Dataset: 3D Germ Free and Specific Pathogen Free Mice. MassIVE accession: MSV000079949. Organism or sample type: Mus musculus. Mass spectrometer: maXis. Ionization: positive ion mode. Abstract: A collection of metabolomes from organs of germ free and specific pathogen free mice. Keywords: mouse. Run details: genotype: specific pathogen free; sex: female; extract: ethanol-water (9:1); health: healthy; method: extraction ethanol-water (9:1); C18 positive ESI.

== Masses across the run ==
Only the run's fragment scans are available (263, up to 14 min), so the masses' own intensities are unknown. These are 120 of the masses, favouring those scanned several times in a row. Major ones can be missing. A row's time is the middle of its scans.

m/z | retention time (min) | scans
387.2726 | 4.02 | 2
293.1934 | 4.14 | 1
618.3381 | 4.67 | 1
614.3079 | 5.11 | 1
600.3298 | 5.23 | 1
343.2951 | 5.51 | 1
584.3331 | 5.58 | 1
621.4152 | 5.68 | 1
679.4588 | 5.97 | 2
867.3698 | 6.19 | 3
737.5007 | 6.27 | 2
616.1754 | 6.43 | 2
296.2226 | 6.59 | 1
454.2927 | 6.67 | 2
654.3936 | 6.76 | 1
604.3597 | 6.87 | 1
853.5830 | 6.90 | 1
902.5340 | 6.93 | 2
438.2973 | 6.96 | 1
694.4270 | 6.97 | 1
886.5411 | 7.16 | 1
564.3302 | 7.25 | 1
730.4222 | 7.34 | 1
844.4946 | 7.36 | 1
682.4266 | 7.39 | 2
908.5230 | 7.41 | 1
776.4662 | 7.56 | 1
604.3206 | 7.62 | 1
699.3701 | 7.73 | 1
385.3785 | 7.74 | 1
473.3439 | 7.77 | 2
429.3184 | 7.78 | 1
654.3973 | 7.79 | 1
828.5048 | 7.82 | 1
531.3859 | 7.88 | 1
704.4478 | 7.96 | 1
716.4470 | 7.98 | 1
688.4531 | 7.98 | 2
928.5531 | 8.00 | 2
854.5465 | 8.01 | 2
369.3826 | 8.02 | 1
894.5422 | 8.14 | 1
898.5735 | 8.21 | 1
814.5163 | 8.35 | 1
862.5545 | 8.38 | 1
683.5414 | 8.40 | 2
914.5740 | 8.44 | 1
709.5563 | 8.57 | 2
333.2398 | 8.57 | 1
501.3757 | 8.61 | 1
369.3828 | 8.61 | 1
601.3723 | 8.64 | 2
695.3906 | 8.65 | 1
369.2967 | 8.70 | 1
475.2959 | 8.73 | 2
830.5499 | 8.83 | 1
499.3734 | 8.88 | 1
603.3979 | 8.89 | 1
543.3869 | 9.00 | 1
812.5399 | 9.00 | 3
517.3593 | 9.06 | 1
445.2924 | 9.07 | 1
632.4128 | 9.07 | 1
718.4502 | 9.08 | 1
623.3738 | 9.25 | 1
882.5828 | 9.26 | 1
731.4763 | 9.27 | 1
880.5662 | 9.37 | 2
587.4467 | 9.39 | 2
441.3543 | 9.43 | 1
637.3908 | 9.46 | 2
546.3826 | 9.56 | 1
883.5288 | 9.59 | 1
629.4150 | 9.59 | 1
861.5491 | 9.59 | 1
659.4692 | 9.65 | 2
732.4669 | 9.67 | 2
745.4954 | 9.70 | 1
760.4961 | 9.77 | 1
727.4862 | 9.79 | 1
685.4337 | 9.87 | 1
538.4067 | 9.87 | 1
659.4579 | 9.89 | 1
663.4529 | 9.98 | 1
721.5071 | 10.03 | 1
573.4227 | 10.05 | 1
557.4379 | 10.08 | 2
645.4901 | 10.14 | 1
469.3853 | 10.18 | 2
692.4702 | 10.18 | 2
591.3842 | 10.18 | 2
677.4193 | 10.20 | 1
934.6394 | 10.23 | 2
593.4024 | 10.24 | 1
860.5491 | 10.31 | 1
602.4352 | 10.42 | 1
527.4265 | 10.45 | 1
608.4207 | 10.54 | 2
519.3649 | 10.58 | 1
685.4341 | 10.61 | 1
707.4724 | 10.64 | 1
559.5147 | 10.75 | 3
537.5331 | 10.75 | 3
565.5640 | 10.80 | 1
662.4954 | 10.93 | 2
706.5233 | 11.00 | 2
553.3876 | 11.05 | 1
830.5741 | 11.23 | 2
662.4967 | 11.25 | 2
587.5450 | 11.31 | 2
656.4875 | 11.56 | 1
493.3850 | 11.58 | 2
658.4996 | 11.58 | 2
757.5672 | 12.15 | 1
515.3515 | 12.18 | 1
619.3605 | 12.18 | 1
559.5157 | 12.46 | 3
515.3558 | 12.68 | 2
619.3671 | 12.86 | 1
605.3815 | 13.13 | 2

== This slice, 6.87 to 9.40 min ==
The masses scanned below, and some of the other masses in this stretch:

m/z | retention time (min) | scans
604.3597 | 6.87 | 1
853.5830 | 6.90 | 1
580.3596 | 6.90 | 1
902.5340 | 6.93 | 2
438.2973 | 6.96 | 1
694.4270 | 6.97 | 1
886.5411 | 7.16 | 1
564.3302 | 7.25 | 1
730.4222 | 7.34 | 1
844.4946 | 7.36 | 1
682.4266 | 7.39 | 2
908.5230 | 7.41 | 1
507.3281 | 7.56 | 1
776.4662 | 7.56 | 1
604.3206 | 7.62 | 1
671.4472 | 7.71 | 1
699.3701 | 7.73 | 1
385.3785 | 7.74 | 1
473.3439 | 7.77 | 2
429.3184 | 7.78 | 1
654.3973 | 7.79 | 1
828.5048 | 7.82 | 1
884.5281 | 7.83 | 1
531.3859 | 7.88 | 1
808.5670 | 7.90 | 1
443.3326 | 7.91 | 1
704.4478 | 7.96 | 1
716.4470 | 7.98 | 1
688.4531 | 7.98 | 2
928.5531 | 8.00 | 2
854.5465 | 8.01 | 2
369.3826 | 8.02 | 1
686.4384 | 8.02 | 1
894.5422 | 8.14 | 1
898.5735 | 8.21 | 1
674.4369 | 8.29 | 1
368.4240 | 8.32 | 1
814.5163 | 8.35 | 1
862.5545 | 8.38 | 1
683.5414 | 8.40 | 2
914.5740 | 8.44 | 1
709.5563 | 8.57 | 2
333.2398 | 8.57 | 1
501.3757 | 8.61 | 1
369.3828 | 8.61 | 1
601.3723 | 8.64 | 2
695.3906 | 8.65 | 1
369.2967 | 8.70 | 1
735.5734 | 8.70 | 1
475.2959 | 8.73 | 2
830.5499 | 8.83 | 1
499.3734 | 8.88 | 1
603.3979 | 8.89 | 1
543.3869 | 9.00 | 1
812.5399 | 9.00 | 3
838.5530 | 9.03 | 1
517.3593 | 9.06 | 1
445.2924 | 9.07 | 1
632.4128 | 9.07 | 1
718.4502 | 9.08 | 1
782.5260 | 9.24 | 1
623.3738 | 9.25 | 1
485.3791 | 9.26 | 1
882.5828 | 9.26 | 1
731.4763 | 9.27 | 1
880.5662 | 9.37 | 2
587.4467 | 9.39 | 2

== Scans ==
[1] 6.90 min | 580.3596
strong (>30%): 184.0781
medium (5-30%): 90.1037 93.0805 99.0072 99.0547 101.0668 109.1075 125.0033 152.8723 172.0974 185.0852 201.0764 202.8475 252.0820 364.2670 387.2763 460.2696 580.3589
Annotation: Ion formula probably C28H55NO9P+. This scan alone may not settle the call. Much of the strong signal is not assigned to this ion.

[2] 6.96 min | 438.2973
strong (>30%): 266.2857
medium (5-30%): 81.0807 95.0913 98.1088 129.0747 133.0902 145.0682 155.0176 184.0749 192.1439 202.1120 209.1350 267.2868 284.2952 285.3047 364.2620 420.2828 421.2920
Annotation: Tentatively the lipid LPE O-16:1 (C21H44NO6P, [M+H]+).
Fragment ions: 364.2620: C18H39NO4P+ (loss of C3H6O2); 284.2952: C18H38NO+; 266.2857: C18H36N+

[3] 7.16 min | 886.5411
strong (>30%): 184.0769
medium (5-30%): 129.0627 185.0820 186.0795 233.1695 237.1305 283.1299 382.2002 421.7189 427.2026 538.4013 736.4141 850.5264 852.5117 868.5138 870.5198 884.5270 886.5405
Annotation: Ion formula probably C46H81NO13P+.

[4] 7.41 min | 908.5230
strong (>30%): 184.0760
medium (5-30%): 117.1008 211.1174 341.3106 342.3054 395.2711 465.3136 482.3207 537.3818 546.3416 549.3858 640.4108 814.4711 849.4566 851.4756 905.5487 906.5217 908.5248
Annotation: Ion formula probably C46H80NNaO13P+. This ion alone may not settle the call.
Fragment ions: 849.4566: C43H71NaO13P+ (loss of C3H9N); 640.4108: C36H60NNaO5P+; 211.1174: C8H19O6+

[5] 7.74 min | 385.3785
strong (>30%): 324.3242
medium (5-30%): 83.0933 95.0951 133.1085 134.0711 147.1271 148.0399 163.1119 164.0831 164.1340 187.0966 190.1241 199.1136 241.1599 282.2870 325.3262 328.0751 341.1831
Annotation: Ion formula probably C23H49N2O2+. This scan alone may not settle the call.
Fragment ions: 324.3242: C21H42NO+ (loss of C2H7NO); 163.1119: C11H15O+
Possible structures for C23H48N2O2 [M+H]+ (probability): N,N-dimethyl-3-(octadecanoylamino)propan-1-amine oxide, CCCCCCCCCCCCCCCCCC(=O)NCCC[N+](C)(C)[O-]: 0.13; none of these: 0.87

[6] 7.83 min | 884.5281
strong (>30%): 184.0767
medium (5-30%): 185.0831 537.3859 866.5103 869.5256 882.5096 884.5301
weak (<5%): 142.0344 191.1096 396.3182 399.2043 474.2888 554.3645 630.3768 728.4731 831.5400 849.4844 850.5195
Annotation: Ion formula probably C46H79NO13P+. This scan alone may not settle the call.
Fragment ions: 884.5301: C46H79NO13P+ precursor; 630.3768: C32H57NO9P+

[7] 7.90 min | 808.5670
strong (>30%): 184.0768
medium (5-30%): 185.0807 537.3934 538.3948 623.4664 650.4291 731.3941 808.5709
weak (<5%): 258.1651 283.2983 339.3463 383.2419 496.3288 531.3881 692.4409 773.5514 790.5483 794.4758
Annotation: Ion C42H83NO11P+, likely [M+H]+ of C42H82NO11P; structure open. Likely class: Glycerophospholipids.
Fragment ions: 808.5709: C42H83NO11P+ precursor; 623.4664: C33H68O8P+; 537.3934: C28H58O7P+; 531.3881: C29H55O8+; 383.2419: C21H35O6+; 283.2983: C19H39O+
Possible structures for C42H82NO11P [M+H]+ (probability): CCCCCCCCCCCCCCCC(=O)OCC(COP(=O)([O-])OCC[N+](C)(C)C)OC(=O)CCCCCCCC1OOC(CCCCCCCC)O1: 0.48; none of these: 0.52

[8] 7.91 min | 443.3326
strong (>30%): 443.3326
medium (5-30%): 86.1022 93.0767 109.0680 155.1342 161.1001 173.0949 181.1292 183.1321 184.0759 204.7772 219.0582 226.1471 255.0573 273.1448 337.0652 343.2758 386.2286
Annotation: Formula: undetermined. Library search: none.

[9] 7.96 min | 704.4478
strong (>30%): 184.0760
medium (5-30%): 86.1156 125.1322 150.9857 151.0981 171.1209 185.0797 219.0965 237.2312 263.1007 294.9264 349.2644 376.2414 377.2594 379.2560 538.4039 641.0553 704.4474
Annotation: Ion formula probably C36H67NO10P+. Likely class: Glycerophospholipids.
Fragment ions: 704.4474: C36H67NO10P+ precursor; 538.4039: C31H57NO4P+; 125.1322: C9H17+

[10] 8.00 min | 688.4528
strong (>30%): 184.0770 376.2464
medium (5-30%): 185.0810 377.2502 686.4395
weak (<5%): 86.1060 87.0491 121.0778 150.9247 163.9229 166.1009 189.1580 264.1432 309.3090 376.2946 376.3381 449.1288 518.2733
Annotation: Ion formula probably C36H67NO9P+.

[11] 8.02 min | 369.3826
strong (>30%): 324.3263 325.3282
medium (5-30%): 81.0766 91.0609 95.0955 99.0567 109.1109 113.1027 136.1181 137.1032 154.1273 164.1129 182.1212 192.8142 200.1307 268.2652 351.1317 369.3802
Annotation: Ion formula probably C23H49N2O+.

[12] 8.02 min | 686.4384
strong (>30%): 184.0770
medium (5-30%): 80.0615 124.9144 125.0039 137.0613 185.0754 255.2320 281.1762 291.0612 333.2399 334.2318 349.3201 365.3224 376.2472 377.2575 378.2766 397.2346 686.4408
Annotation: Ion formula probably C36H65NO9P+. This scan alone may not settle the call.

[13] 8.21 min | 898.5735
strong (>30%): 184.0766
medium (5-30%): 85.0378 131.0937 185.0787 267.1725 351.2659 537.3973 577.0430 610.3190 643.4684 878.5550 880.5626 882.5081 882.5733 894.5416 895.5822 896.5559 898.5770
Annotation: Ion formula probably C48H85NO12P+. This scan alone may not settle the call.
Fragment ions: 898.5770: C48H85NO12P+ precursor; 643.4684: C36H68O7P+; 537.3973: C28H57O9+; 351.2659: C18H40O4P+; 267.1725: C12H28O4P+

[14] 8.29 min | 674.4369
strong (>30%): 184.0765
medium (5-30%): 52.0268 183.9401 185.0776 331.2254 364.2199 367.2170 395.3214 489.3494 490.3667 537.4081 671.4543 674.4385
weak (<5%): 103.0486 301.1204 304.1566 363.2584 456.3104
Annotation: Ion formula probably C35H65NO9P+. Likely class: Glycerophospholipids.
Fragment ions: 674.4385: C35H65NO9P+ precursor; 537.4081: C32H58O4P+; 456.3104: C21H47NO7P+; 331.2254: C21H31O3+

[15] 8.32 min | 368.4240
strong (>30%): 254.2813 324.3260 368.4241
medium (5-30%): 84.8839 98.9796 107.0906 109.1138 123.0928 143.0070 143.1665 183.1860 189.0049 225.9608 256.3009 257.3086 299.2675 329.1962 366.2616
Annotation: Ion formula probably C25H54N+. Much of the strong signal is not assigned to this ion.

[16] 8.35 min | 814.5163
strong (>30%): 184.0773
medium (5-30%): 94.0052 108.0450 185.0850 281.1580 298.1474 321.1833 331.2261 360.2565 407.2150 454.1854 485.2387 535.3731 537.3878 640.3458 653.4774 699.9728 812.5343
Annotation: Ion formula probably C43H77NO11P+. This scan alone may not settle the call.

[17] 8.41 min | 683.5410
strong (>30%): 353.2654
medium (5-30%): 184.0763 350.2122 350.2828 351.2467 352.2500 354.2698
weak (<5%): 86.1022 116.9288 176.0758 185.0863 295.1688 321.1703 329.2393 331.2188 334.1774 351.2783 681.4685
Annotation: The ion is C38H76NaO8+. This scan alone may not settle the call.
Fragment ions: 353.2654: C19H38NaO4+

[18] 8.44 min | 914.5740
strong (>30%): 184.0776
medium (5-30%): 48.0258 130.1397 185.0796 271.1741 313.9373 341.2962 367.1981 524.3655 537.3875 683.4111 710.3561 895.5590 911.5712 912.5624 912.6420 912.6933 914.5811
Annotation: Ion formula probably C48H85NO13P+. Much of the strong signal is not assigned to this ion.

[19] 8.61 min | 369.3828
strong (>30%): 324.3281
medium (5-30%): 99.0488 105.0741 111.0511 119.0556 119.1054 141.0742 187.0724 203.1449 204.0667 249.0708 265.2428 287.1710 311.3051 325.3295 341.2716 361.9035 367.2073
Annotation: Ion formula probably C23H49N2O+.

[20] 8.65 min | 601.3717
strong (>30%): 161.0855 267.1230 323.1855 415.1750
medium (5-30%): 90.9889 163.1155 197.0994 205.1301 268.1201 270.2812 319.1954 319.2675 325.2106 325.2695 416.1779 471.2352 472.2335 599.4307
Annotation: Ion formula probably C35H53O8+. This scan alone may not settle the call. Much of the strong signal is not assigned to this ion.

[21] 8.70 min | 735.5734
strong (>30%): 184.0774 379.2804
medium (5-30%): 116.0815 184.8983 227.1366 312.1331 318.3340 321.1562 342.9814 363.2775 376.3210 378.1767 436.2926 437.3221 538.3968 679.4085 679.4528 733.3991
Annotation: Ion formula probably C42H80NaO8+. This scan alone may not settle the call.
Fragment ions: 437.3221: C24H46NaO5+; 379.2804: C21H40NaO4+; 321.1562: C14H25O8+

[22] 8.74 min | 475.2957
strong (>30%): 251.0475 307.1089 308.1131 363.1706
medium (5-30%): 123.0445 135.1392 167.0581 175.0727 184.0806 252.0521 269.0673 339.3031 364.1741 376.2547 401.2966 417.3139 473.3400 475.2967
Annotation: Ion formula probably C28H44O4P+. Likely class: Organic phosphoric acids and derivatives.
Fragment ions: 475.2967: C28H44O4P+ precursor; 363.1706: C20H28O4P+; 339.3031: C25H39+; 307.1089: C16H20O4P+
Possible structures for C28H43O4P [M+H]+ (probability): CC(C)(C)CC(C)(C)c1ccc(OP(=O)(O)Oc2ccc(C(C)(C)CC(C)(C)C)cc2)cc1: 0.37; bis(4-tert-butylphenyl) 2-ethylhexyl phosphate, CCCCC(CC)COP(=O)(Oc1ccc(C(C)(C)C)cc1)Oc1ccc(C(C)(C)C)cc1: 0.06; bis(2,4-ditert-butylphenyl) hydrogen phosphate, CC(C)(C)c1ccc(OP(=O)(O)Oc2ccc(C(C)(C)C)cc2C(C)(C)C)c(C(C)(C)C)c1: 0.05; none of these: 0.52

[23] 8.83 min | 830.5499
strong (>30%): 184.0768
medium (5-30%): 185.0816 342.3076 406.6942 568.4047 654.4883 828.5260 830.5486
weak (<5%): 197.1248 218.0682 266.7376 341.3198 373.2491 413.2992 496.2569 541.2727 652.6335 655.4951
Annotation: Ion formula probably C44H81NO11P+.
Fragment ions: 830.5486: C44H81NO11P+ precursor; 654.4883: C37H69NO6P+; 373.2491: C20H38O4P+; 341.3198: C25H41+

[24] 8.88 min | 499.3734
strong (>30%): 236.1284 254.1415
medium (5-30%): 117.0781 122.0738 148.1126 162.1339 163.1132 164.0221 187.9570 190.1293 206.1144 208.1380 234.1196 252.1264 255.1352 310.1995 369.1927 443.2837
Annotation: Ion formula probably C27H51N2O6+. This ion alone may not settle the call.
Fragment ions: 310.1995: C17H28NO4+; 255.1352: C12H19N2O4+; 254.1415: C16H18N2O+•; 236.1284: C13H18NO3+; 164.0221: C7H4N2O3+•; 148.1126: C10H14N+

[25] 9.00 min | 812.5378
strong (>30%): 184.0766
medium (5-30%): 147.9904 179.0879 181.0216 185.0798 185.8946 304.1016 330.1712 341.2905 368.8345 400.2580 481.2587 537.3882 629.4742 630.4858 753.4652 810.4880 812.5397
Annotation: Tentatively the lipid PC 36:5;O2 (C44H78NO10P, [M+H]+). This scan alone may not settle the call.
Fragment ions: 812.5397: C44H79NO10P+ precursor; 330.1712: C19H24NO4+

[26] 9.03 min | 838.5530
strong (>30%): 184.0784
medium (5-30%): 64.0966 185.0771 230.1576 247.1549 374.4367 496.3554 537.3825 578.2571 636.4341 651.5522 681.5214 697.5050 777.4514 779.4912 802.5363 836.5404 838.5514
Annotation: Ion formula probably C46H81NO10P+. This scan alone may not settle the call. Much of the strong signal is not assigned to this ion.

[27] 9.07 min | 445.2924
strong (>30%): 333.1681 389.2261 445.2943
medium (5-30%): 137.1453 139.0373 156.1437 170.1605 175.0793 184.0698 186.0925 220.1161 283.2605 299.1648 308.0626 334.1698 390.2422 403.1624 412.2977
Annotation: Ion formula probably C25H42NaO5+. This ion alone may not settle the call.

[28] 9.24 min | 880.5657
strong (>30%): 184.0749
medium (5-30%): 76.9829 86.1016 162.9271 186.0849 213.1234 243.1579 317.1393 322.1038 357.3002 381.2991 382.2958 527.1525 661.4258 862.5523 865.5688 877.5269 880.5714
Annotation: Ion formula probably C48H83NO11P+. Likely class: Glycerophospholipids.
Fragment ions: 880.5714: C48H83NO11P+ precursor; 661.4258: C38H62O7P+; 382.2958: C22H40NO4+; 381.2991: C23H41O4+; 357.3002: C21H41O4+; 322.1038: C12H21NO7P+; 317.1393: C18H21O5+; 243.1579: C13H23O4+

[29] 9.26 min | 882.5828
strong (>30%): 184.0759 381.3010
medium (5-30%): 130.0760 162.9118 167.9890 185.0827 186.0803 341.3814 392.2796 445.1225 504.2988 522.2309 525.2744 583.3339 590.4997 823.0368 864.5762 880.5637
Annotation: Ion formula probably C48H85NO11P+.
Fragment ions: 864.5762: C48H83NO10P+ (loss of H2O); 590.4997: C33H68NO7+; 392.2796: C23H38NO4+; 381.3010: C23H41O4+; 185.0827: C12H11NO+•

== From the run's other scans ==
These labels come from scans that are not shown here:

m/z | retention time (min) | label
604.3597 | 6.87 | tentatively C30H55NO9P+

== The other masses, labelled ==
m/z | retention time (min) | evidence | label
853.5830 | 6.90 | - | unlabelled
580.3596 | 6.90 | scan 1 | tentatively C28H55NO9P+ (the spectrum may be mixed)
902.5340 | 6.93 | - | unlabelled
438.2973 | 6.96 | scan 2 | tentatively LPE O-16:1, C21H44NO6P [M+H]+
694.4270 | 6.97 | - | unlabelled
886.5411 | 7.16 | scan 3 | tentatively C46H81NO13P+
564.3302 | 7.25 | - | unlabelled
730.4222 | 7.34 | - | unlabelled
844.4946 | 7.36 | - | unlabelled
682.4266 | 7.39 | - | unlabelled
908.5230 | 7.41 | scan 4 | tentatively C46H80NNaO13P+
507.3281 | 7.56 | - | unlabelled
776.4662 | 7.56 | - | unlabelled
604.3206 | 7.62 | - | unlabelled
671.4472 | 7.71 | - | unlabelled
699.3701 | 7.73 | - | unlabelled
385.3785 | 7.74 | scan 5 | tentatively C23H49N2O2+
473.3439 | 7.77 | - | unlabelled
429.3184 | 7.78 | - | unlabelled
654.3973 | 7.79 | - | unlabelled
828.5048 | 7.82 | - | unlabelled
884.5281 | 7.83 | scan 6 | tentatively C46H79NO13P+
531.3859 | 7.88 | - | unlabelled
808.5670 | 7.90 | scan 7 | probably C42H82NO11P [M+H]+
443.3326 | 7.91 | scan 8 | unlabelled
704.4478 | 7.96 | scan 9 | tentatively C36H67NO10P+
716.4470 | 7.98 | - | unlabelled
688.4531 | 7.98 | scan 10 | tentatively C36H67NO9P+
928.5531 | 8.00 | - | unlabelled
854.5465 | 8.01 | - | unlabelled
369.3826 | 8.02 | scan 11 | tentatively C23H49N2O+
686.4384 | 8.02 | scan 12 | tentatively C36H65NO9P+
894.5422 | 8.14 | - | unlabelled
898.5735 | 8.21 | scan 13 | tentatively C48H85NO12P+
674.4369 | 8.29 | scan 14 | tentatively C35H65NO9P+
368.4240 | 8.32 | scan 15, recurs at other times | tentatively C25H54N+ (the spectrum may be mixed) (perhaps background, or a peak's tail)
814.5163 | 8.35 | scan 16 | tentatively C43H77NO11P+
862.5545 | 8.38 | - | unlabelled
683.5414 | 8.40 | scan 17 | probably C38H76NaO8+
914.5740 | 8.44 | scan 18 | tentatively C48H85NO13P+ (the spectrum may be mixed)
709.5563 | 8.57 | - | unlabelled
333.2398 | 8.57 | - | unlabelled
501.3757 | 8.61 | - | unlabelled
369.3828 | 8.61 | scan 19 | tentatively C23H49N2O+
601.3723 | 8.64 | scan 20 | tentatively C35H53O8+ (the spectrum may be mixed)
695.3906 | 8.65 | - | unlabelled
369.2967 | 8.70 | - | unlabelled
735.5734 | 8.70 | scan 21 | tentatively C42H80NaO8+
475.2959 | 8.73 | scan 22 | tentatively C28H44O4P+
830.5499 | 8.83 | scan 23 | tentatively C44H81NO11P+
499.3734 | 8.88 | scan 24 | tentatively C27H51N2O6+
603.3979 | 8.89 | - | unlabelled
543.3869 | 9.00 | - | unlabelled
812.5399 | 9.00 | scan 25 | tentatively PC 36:5;O2, C44H78NO10P [M+H]+
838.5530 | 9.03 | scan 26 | tentatively C46H81NO10P+ (the spectrum may be mixed)
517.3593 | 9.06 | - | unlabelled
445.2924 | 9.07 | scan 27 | tentatively C25H42NaO5+
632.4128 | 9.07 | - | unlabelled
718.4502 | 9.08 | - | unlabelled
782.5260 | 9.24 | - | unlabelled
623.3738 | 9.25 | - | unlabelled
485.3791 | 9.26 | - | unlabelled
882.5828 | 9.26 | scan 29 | tentatively C48H85NO11P+
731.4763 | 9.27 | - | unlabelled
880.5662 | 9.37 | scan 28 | tentatively C48H83NO11P+
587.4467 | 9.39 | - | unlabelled